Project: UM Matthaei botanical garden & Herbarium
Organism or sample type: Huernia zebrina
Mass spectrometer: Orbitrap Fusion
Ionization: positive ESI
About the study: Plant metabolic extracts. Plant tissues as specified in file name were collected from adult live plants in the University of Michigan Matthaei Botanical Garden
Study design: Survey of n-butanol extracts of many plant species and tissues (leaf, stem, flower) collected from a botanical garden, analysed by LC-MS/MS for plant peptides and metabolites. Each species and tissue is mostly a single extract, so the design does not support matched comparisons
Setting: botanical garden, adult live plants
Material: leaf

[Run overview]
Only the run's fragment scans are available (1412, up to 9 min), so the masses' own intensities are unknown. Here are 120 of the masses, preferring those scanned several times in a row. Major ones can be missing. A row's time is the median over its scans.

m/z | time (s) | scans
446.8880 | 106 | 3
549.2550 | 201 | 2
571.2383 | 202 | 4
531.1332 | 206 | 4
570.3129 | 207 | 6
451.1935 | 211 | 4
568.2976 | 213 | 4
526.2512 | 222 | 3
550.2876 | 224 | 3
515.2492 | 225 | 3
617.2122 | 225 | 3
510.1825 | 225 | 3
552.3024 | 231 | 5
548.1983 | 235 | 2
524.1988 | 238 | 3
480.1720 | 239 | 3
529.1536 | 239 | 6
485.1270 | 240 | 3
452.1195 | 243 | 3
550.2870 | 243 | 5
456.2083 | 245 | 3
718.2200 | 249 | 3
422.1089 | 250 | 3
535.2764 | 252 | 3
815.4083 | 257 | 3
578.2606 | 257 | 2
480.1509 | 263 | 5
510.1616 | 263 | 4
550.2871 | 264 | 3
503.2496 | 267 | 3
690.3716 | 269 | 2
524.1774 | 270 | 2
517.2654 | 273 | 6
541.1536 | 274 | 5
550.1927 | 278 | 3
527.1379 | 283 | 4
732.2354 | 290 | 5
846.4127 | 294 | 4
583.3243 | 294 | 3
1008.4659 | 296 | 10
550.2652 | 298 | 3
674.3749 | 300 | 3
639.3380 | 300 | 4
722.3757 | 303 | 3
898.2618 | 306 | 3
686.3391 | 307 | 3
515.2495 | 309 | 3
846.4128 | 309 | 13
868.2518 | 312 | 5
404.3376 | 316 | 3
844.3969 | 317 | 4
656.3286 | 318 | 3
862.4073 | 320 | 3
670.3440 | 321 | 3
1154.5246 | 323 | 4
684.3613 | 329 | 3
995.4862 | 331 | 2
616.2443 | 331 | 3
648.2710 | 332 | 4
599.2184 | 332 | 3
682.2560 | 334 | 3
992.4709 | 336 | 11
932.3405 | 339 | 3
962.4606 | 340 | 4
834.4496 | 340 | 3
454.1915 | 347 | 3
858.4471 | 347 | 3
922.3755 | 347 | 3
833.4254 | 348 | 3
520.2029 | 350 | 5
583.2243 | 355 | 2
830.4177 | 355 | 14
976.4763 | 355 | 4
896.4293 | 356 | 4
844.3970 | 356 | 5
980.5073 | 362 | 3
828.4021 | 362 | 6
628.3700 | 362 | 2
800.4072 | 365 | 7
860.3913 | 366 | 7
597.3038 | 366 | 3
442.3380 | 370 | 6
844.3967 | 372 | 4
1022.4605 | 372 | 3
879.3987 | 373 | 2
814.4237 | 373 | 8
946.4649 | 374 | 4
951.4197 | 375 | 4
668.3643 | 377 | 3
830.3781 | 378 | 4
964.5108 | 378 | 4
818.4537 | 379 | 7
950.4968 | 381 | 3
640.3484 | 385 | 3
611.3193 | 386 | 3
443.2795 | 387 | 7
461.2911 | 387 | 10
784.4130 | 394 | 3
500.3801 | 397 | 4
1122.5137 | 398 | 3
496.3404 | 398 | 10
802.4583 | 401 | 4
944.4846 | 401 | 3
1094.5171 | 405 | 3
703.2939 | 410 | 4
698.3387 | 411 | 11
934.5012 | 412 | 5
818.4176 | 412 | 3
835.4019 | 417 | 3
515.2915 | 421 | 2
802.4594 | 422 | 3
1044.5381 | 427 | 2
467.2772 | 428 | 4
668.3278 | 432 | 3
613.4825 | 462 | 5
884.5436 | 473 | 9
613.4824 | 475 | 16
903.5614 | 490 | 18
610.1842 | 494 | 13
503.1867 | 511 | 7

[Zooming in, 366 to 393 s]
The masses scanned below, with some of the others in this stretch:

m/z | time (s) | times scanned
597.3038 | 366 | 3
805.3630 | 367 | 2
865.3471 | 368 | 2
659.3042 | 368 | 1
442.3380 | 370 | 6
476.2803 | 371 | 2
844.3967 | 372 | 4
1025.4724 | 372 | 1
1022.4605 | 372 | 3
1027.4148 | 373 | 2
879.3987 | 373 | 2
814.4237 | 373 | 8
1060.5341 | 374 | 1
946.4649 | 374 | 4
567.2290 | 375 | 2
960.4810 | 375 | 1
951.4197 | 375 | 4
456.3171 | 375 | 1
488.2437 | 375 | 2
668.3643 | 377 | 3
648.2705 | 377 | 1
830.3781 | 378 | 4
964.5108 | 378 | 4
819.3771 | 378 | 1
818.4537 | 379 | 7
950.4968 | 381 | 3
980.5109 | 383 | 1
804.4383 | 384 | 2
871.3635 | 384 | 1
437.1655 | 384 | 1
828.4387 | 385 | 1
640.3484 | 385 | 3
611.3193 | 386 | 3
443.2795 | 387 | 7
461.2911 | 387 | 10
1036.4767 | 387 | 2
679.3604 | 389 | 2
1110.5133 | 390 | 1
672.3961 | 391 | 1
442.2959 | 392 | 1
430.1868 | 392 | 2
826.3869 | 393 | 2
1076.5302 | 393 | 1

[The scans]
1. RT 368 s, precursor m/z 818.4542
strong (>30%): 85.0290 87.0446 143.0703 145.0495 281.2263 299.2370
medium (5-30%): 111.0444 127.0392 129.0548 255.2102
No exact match. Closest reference: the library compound, COC1CC(OC2CCC3(C)C(CCC4C3CCC3(C)C(C5=CC(=O)OC5)C(O)CC43O)C2)OC(C)C1OC1OC(COC2OC(CO)C(O)C(O)C2O)C(O)C(O)C1O ([M+NH4]+ 876.4587), shifted by -58.0055 (-C2H2O2). Likely C40H64O16, observed as [M+NH4]+. Treat the relationship as a lead only.

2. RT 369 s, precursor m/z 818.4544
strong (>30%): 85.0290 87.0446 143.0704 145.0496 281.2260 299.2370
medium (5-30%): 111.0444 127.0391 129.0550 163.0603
Peaks explained: 299.2370 C21H31O+, 281.2260 C21H29+, 143.0704 C7H11O3+, 111.0444 C6H7O2+, 87.0446 C4H7O2+, 85.0290 C4H5O2+. Level 3: related to the [M+NH4]+ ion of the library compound, COC1CC(OC2CCC3(C)C(CCC4C3CCC3(C)C(C5=CC(=O)OC5)C(O)CC43O)C2)OC(C)C1OC1OC(COC2OC(CO)C(O)C(O)C2O)C(O)C(O)C1O, with -C2H2O2 (-58.0055 Da). That gives C40H64O16 ([M+NH4]+). The link is tentative.

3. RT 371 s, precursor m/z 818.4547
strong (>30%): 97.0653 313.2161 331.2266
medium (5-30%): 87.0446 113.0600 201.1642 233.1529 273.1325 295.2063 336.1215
Likely formula C40H64O16 ([M+NH4]+, ion C40H68NO16+). A better scan would help confirm this. Confidence 0.91.

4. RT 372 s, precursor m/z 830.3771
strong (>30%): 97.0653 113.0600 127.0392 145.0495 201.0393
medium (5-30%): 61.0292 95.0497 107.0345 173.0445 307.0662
Fragment formulas: 113.0600 C6H9O2+, 97.0653 C6H9O+. Best ion formula, uncertain: C39H60NO18+. Confidence 0.51.

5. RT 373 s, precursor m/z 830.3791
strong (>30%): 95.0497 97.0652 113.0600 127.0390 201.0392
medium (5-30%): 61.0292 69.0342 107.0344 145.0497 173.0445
Assigned ions: 201.0392 C8H9O6+, 113.0600 C6H9O2+, 107.0344 C3H7O4+, 97.0652 C6H9O+, 95.0497 C6H7O+, 61.0292 C2H5O2+. Best ion formula, uncertain: C39H60NO18+. Confidence 0.51.

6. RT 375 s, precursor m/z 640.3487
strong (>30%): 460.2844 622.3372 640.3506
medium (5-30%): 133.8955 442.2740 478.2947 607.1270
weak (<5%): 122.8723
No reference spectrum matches. Tentative formulas, best first: C36H50NO9+, score 0.83. If right, neutral C36H49NO9, [M+H]+. Mass differences fit H2O to 622.3372, C6H10O5 to 478.2947, C6H12O6 to 460.2844.

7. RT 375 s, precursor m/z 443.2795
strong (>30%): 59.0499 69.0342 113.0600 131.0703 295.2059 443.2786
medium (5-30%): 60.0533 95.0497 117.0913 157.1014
The ion is C27H39O5+. Confidence 0.94. Likely class: Steroids and steroid derivatives.

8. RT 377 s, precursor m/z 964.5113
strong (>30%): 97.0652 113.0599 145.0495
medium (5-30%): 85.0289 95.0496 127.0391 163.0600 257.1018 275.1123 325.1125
Likely formula C46H74O20 ([M+NH4]+, ion C46H78NO20+). Confidence 0.86.

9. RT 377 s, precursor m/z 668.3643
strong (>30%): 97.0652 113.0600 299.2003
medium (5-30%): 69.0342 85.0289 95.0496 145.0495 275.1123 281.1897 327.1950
Likely formula C34H50O12 ([M+NH4]+, ion C34H54NO12+). Confidence 0.98.

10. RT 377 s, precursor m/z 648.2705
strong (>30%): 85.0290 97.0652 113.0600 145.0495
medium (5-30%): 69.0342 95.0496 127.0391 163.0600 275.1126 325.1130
Likely formula C25H42O18 ([M+NH4]+, ion C25H46NO18+). Confidence 0.99.

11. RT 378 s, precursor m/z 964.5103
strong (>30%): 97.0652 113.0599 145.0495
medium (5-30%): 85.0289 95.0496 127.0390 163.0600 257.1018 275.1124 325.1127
Assigned product ions: 275.1124 C12H19O7+, 113.0599 C6H9O2+, 97.0652 C6H9O+, 85.0289 C4H5O2+. Likely formula C46H74O20 ([M+NH4]+, ion C46H78NO20+). Confidence 0.86.

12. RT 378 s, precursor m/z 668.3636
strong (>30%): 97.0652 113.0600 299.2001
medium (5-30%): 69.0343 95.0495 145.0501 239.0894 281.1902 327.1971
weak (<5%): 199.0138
Assigned ions: 299.2001 C20H27O2+, 113.0600 C6H9O2+, 97.0652 C6H9O+. Likely formula C34H50O12 ([M+NH4]+, ion C34H54NO12+). Confidence 0.97.

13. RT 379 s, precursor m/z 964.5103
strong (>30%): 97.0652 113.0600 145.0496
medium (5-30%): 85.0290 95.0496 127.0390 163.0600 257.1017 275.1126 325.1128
Likely formula C46H74O20 ([M+NH4]+, ion C46H78NO20+). Confidence 0.86.

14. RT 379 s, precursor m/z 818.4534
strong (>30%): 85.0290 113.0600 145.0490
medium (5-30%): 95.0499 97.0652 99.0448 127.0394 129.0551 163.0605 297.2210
Fragments: 297.2210 C21H29O+, 163.0605 C6H11O5+, 113.0600 C6H9O2+, 97.0652 C6H9O+, 95.0499 C6H7O+, 85.0290 C4H5O2+. Likely formula C40H64O16 ([M+NH4]+, ion C40H68NO16+). Confidence 0.83.

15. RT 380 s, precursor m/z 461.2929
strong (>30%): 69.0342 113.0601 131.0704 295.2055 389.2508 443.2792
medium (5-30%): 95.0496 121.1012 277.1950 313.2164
The ion is C27H41O6+. Confidence 0.97.

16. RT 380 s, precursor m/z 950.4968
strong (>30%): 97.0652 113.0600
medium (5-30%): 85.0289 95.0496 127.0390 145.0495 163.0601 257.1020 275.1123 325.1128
Assigned product ions: 275.1123 C12H19O7+, 113.0600 C6H9O2+, 97.0652 C6H9O+. Likely formula C45H72O20 ([M+NH4]+, ion C45H76NO20+). Confidence 0.97. Likely class: Steroids and steroid derivatives.

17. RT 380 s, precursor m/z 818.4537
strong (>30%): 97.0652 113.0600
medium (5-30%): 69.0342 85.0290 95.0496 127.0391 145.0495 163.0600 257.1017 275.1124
Fragments: 113.0600 C6H9O2+, 97.0652 C6H9O+. Likely formula C40H64O16 ([M+NH4]+, ion C40H68NO16+). Confidence 0.99.

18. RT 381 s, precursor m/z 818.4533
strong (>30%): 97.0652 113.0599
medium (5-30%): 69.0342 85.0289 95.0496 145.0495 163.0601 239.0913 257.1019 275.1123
Assigned ions: 113.0599 C6H9O2+, 97.0652 C6H9O+, 95.0496 C6H7O+. Likely formula C40H64O16 ([M+NH4]+, ion C40H68NO16+). Confidence 0.99.

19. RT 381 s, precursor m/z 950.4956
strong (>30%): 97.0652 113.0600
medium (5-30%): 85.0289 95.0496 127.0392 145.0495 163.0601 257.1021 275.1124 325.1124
Fragment formulas: 275.1124 C12H19O7+, 113.0600 C6H9O2+, 97.0652 C6H9O+. Likely formula C45H72O20 ([M+NH4]+, ion C45H76NO20+). Confidence 0.97. Likely class: Steroids and steroid derivatives.

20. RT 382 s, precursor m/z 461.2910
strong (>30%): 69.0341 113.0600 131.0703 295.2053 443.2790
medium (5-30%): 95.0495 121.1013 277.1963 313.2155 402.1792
Assigned ions: 443.2790 C27H39O5+, 295.2053 C21H27O+, 131.0703 C6H11O3+. The ion is C27H41O6+. Confidence 0.97.

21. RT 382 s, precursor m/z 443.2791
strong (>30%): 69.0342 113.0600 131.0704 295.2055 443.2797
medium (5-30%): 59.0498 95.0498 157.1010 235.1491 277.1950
The ion is C27H39O5+. Confidence 0.94.

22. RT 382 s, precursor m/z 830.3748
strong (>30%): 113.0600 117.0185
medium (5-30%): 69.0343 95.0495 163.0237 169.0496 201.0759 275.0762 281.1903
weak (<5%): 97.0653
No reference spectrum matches. Formula: undetermined. Fragments with one fitting formula: 113.0600 C6H9O2+, 95.0495 C6H7O+, 69.0343 C4H5O+.

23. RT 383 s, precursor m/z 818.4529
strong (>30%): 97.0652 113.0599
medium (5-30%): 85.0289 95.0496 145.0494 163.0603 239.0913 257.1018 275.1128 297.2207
Fragment formulas: 297.2207 C21H29O+, 275.1128 C12H19O7+, 113.0599 C6H9O2+, 97.0652 C6H9O+, 95.0496 C6H7O+, 85.0289 C4H5O2+. Likely formula C40H64O16 ([M+NH4]+, ion C40H68NO16+). Confidence 0.99.

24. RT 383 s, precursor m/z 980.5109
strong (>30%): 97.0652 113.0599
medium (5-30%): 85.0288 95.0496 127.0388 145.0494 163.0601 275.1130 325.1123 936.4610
Best ion formula, uncertain: C46H78NO21+. Confidence 0.51.

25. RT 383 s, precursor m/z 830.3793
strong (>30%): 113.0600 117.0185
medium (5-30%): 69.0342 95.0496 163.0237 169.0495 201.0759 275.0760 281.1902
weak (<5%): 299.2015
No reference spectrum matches. Formula: undetermined. Fragments with one fitting formula: 113.0600 C6H9O2+, 95.0496 C6H7O+, 69.0342 C4H5O+.

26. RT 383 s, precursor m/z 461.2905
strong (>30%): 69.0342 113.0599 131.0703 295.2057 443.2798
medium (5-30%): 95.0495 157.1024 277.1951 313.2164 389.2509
Assigned product ions: 443.2798 C27H39O5+, 295.2057 C21H27O+, 131.0703 C6H11O3+, 113.0599 C6H9O2+. The ion is C27H41O6+. Confidence 0.97.

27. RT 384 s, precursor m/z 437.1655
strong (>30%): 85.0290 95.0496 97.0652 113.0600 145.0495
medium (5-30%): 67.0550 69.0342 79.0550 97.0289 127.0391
The ion is C18H29O12+. Confidence 1.00.

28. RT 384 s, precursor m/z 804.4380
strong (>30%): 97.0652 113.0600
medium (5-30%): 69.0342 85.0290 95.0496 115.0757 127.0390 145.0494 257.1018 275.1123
Likely formula C39H62O16 ([M+NH4]+, ion C39H66NO16+). Confidence 0.98.

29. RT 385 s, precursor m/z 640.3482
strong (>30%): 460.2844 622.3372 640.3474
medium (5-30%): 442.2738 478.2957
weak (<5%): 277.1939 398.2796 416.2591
Fragments: 622.3372 C36H48NO8+, 478.2957 C30H40NO4+, 460.2844 C30H38NO3+, 442.2738 C30H36NO2+. Level 4: C36H49NO9 | [M+H]+.

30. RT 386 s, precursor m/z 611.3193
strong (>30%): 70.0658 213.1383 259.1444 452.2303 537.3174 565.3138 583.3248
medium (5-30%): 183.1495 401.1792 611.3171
Assigned ions: 583.3248 C30H43N6O6+, 565.3138 C30H41N6O5+, 537.3174 C29H41N6O4+, 259.1444 C15H19N2O2+, 213.1383 C14H17N2+, 70.0658 C4H8N+. Likely formula C31H42N6O7 ([M+H]+, ion C31H43N6O7+). Confidence 0.98.

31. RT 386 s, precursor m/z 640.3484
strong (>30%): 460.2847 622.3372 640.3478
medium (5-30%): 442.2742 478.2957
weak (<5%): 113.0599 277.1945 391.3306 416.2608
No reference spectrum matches. Tentative formulas, best first: C36H50NO9+, score 0.87. If right, neutral C36H49NO9, [M+H]+. Mass differences fit H2O to 622.3372, C6H10O5 to 478.2957, C6H12O6 to 460.2847.

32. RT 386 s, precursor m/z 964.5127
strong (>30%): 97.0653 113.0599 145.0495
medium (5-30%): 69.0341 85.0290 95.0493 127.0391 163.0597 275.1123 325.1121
Peaks explained: 325.1121 C12H21O10+, 113.0599 C6H9O2+, 97.0653 C6H9O+. Likely formula C46H74O20 ([M+NH4]+, ion C46H78NO20+). Confidence 0.86. Likely class: Steroids and steroid derivatives.

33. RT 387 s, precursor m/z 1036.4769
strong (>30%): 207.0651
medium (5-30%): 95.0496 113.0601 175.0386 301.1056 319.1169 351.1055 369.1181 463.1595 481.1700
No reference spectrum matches. Formula: undetermined. Fragments with one fitting formula: 113.0601 C6H9O2+, 95.0496 C6H7O+.

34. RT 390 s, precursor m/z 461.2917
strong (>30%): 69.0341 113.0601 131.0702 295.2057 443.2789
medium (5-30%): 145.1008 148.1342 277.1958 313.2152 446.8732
The ion is C27H41O6+. Confidence 0.97.

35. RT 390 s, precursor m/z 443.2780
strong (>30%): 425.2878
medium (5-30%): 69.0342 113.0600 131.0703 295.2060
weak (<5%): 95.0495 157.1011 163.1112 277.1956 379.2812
The ion is C27H39O5+. A better scan would help confirm this.

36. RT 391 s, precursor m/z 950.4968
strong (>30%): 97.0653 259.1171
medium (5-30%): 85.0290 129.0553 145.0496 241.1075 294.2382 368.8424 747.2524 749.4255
Likely formula C45H72O20 ([M+NH4]+, ion C45H76NO20+). A better scan would help confirm this. Confidence 0.86.

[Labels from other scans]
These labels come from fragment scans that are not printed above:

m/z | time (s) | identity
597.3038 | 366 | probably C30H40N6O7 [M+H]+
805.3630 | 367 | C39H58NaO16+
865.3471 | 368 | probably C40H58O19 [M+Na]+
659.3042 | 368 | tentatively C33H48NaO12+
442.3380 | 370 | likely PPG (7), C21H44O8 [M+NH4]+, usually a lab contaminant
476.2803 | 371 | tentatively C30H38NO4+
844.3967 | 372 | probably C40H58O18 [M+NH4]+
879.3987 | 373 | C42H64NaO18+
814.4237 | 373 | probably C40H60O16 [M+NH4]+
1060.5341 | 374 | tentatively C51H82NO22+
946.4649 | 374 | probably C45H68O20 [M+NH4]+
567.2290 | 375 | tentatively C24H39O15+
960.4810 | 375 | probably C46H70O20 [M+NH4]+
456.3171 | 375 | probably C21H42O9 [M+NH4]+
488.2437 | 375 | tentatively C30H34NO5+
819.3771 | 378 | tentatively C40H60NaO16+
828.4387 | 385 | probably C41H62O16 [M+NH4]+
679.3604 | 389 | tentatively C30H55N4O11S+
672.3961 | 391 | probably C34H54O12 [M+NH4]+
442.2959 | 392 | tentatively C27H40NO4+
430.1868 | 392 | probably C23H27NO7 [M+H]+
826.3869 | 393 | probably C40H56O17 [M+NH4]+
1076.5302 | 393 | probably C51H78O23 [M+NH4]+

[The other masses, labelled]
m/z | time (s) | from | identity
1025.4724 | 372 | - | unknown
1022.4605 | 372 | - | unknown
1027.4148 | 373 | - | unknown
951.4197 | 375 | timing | probably [M+Na]+ of the molecule that gives 946.4649 (C45H68O20)
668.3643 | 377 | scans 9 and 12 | probably C34H50O12 [M+NH4]+
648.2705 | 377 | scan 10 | probably C25H42O18 [M+NH4]+
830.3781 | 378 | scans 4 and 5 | tentatively C39H60NO18+
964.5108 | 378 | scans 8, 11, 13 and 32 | probably C46H74O20 [M+NH4]+
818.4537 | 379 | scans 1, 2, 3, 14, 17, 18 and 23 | probably C40H64O16 [M+NH4]+
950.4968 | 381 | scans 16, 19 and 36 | probably C45H72O20 [M+NH4]+
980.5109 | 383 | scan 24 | tentatively C46H78NO21+
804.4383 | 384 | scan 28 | probably C39H62O16 [M+NH4]+
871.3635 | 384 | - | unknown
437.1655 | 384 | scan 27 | C18H29O12+
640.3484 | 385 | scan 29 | probably C36H49NO9 [M+H]+
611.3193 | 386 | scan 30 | probably C31H42N6O7 [M+H]+
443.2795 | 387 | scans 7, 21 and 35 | C27H39O5+
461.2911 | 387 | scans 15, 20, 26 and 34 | C27H41O6+
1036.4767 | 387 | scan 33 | unknown
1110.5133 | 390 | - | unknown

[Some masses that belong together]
- At 374 s, 2 masses probably come from one molecule, C45H68O20: 946.4649 [M+NH4]+ and 951.4197 [M+Na]+.